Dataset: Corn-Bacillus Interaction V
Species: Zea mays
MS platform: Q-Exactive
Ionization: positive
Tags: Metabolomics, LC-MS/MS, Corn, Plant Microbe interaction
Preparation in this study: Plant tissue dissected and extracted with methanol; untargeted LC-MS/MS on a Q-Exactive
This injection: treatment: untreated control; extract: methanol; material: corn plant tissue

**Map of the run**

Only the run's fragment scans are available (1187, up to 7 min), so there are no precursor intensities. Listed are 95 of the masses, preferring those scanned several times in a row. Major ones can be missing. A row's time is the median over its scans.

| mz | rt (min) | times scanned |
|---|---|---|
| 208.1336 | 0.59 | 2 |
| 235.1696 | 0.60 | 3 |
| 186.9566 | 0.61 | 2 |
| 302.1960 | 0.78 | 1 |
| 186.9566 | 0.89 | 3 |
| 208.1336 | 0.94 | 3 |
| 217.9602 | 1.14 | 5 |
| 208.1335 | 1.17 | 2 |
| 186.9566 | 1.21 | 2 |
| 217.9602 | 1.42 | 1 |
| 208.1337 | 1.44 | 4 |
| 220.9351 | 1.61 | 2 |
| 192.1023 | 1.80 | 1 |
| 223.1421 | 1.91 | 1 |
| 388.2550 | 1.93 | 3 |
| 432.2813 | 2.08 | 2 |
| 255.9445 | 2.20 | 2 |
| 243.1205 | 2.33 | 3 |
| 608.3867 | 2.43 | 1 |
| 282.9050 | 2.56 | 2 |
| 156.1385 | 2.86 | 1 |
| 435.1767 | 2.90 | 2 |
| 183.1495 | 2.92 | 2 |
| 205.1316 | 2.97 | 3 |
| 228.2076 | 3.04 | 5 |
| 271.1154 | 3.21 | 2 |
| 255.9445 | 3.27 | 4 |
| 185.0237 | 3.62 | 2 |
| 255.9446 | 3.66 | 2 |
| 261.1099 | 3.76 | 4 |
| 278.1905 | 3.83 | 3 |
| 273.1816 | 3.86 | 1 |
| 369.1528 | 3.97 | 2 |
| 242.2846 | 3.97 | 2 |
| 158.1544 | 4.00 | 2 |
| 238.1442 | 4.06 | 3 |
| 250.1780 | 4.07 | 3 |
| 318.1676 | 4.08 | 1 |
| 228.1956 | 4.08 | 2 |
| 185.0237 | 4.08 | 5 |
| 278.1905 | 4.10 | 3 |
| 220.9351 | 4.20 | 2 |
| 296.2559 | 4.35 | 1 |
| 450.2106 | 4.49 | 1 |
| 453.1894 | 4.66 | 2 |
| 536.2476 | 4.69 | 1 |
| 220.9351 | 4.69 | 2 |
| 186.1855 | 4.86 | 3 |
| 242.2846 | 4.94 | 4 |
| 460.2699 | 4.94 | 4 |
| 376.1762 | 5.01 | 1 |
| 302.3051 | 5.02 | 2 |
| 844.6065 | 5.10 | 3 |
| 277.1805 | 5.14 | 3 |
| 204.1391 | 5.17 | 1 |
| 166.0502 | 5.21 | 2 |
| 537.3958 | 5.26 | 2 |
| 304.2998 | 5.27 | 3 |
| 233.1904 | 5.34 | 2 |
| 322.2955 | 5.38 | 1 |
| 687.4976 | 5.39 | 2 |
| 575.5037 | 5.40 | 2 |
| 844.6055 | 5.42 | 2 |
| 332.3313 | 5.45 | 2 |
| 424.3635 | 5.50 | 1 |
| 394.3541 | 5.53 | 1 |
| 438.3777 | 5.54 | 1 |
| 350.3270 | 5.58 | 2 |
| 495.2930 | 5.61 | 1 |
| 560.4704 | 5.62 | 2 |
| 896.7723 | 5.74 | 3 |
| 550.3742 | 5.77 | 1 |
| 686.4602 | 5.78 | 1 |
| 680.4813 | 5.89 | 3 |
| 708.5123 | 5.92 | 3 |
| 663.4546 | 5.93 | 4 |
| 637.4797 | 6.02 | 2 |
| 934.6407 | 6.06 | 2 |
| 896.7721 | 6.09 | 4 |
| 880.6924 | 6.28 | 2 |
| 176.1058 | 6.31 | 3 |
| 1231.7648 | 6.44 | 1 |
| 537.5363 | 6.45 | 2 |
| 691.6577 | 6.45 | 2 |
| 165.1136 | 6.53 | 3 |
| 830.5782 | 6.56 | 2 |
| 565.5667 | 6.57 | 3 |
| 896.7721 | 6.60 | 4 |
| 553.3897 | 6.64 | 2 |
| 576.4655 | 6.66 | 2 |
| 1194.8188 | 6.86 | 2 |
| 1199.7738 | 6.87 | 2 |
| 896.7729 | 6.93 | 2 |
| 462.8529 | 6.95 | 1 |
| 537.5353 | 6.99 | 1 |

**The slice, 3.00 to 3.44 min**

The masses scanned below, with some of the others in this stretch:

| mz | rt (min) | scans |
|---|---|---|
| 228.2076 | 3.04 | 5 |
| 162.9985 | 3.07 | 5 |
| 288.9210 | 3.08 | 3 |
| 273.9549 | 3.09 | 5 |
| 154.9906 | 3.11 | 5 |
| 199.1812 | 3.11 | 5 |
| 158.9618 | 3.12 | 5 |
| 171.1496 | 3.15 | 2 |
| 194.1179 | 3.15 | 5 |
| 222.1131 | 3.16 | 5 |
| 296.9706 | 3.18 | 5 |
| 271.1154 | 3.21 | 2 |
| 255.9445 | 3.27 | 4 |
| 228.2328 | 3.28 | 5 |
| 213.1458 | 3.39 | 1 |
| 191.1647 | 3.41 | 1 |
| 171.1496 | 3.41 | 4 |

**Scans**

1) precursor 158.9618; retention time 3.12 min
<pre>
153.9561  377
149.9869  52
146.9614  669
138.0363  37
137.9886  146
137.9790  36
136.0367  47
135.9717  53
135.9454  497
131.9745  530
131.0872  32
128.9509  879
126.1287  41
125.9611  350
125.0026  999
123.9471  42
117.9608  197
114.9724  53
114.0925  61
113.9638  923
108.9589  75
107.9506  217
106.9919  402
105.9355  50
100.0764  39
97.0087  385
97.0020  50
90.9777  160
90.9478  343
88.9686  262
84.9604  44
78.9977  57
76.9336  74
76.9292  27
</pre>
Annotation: Likely salt cluster ion. (p = 0.80)

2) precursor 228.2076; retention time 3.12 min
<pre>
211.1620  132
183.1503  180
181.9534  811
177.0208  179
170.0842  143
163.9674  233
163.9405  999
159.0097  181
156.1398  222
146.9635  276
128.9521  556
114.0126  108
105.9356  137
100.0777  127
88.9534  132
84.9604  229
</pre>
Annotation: Best ion formula, uncertain: C12H26N3O+. A better scan would help confirm this.

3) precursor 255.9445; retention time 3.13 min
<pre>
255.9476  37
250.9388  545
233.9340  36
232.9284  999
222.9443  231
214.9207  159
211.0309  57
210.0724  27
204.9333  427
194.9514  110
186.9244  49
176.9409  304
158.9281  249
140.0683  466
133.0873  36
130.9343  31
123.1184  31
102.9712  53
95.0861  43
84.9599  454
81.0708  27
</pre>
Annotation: Likely inorganic or metal-containing ion. (p = 0.80)

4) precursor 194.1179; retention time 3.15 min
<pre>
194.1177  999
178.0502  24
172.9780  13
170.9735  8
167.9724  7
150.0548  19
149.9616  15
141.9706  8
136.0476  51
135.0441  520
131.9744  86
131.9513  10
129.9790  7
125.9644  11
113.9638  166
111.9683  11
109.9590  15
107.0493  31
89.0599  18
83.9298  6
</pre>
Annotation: Best ion formula, uncertain: C11H16NO2+. (p = 0.79).
Assigned peaks:
  194.1177 C11H16NO2+ (precursor)
  135.0441 C8H7O2+ (C3H9N lost)
  107.0493 C7H7O+ (C4H9NO lost)

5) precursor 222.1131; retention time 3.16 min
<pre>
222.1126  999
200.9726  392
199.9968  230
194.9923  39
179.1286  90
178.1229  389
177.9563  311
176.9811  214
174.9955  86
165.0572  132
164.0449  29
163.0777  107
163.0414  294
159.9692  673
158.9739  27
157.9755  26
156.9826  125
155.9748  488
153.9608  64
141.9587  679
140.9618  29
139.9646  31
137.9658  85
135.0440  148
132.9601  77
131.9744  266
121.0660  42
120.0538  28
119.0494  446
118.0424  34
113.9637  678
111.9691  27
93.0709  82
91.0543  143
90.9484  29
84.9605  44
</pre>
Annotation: Ion formula C12H16NO3+; adduct and structure open. A better scan would help confirm this. Some main peaks are unassigned, so the spectrum may be mixed.

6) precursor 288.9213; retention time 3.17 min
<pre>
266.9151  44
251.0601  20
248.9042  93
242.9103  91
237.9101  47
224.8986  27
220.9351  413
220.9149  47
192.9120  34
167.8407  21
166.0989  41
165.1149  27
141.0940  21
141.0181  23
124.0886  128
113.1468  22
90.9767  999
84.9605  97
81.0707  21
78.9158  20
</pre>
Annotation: Likely inorganic or metal-containing ion. (p = 0.80)

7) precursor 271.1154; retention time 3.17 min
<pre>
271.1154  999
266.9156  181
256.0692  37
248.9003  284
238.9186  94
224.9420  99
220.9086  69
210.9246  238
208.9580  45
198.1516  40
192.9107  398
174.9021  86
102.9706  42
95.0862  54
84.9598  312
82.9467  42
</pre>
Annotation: Likely inorganic or metal-containing ion. (p = 0.80)

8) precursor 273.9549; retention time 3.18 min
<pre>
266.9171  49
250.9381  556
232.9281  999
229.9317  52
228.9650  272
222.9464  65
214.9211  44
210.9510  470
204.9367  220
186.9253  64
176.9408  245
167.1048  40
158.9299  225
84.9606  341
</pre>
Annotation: Likely inorganic or metal-containing ion. (p = 0.80)

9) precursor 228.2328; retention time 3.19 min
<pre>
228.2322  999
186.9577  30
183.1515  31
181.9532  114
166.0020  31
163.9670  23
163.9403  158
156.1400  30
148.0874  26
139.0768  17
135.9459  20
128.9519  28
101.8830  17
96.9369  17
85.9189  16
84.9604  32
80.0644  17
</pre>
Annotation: Best ion formula, uncertain: C14H30NO+. A better scan would help confirm this.

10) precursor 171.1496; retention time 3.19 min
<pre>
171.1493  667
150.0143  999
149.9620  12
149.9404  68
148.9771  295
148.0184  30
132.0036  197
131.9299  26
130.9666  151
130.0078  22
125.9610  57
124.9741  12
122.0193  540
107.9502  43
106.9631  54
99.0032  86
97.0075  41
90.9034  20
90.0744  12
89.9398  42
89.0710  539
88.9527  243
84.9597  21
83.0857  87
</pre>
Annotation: Best ion formula, uncertain: C9H19N2O+. The call may need more than this one scan. Some main peaks are unassigned, so the spectrum may be mixed.

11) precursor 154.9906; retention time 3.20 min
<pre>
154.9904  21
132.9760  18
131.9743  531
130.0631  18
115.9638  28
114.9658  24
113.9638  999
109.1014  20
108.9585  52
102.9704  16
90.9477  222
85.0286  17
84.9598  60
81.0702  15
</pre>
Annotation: Likely inorganic or metal-containing ion. (p = 0.80)

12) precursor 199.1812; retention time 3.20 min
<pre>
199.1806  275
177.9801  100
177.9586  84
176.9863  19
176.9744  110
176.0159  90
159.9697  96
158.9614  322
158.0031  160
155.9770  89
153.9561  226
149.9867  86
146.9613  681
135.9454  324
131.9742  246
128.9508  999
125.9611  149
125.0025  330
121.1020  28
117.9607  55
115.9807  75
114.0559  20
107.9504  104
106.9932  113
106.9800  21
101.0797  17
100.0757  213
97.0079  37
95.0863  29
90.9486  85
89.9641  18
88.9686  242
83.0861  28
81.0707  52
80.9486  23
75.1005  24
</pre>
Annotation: Best ion formula, uncertain: C11H23N2O+. The call may need more than this one scan. Some main peaks are unassigned, so the spectrum may be mixed.

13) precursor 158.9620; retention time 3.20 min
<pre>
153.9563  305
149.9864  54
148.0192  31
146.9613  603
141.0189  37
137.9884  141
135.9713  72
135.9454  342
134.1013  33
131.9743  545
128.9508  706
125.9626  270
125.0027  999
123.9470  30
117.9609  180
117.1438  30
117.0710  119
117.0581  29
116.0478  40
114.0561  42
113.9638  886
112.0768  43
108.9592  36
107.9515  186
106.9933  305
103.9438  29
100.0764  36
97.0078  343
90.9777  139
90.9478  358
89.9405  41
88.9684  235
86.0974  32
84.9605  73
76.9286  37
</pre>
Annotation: Likely salt cluster ion. (p = 0.80)

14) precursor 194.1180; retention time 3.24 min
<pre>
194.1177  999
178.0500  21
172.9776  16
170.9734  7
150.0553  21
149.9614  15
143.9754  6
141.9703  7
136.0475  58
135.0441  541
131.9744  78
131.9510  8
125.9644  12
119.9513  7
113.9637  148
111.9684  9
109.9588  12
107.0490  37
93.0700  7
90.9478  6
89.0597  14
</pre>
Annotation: Best ion formula, uncertain: C11H16NO2+. (p = 0.79).
Assigned peaks:
  194.1177 C11H16NO2+ (precursor)
  135.0441 C8H7O2+ (C3H9N lost)
  107.0490 C7H7O+ (C4H9NO lost)

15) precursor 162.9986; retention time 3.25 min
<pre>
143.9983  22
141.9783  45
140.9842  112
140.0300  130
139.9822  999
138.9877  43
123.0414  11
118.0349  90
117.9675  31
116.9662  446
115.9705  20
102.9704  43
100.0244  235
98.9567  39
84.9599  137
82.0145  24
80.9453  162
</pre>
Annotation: Likely inorganic or metal-containing ion. (p = 0.80)

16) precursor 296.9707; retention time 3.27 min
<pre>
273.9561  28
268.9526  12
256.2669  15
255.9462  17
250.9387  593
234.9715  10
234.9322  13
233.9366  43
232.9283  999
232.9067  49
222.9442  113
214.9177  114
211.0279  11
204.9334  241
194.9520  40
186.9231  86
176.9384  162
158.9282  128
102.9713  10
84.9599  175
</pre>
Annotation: Likely inorganic or metal-containing ion. (p = 0.80)

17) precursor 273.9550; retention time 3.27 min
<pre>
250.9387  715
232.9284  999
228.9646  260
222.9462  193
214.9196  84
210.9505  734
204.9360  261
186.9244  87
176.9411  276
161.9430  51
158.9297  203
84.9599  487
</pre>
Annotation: Likely inorganic or metal-containing ion. (p = 0.80)

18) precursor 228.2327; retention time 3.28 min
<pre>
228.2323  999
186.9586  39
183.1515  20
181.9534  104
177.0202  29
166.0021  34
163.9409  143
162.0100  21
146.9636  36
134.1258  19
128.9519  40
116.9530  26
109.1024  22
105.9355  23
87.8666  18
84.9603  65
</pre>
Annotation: Likely inorganic or metal-containing ion. (p = 0.80)

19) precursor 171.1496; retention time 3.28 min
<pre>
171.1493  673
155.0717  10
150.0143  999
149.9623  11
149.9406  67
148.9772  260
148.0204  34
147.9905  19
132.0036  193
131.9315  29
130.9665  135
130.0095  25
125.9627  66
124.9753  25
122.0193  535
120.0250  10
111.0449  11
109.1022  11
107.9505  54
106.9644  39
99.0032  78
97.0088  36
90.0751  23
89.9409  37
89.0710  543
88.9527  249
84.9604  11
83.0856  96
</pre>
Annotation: Best ion formula, uncertain: C9H19N2O+. The call may need more than this one scan. Some main peaks are unassigned, so the spectrum may be mixed.

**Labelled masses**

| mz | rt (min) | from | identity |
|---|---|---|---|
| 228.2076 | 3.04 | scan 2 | tentatively C12H26N3O+ |
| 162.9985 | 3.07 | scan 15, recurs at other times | probably an inorganic or metal-containing ion (perhaps background, or a peak's tail) |
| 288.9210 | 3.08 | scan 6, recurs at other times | probably an inorganic or metal-containing ion (perhaps background, or a peak's tail) |
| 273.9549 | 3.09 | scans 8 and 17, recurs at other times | probably an inorganic or metal-containing ion (perhaps background, or a peak's tail) |
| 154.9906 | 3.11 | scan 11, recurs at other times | probably an inorganic or metal-containing ion (perhaps background, or a peak's tail) |
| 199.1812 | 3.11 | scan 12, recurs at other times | tentatively C11H23N2O+ (the spectrum may be mixed) (perhaps background, or a peak's tail) |
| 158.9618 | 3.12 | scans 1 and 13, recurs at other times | probably a salt cluster ion (perhaps background, or a peak's tail) |
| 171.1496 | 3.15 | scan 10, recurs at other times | tentatively C9H19N2O+ (the spectrum may be mixed) (perhaps background, or a peak's tail) |
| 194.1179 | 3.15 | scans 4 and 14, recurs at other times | tentatively C11H16NO2+ (perhaps background, or a peak's tail) |
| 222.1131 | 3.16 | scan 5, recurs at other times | probably C12H16NO3+ (the spectrum may be mixed) (perhaps background, or a peak's tail) |
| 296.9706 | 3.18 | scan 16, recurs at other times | probably an inorganic or metal-containing ion (perhaps background, or a peak's tail) |
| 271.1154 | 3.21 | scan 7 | probably an inorganic or metal-containing ion |
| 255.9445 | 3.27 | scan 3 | probably an inorganic or metal-containing ion |
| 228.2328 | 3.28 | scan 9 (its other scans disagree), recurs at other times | tentatively C14H30NO+ (perhaps background, or a peak's tail) |
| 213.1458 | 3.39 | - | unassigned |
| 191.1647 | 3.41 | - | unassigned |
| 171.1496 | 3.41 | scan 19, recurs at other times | tentatively C9H19N2O+ (the spectrum may be mixed) (perhaps background, or a peak's tail) |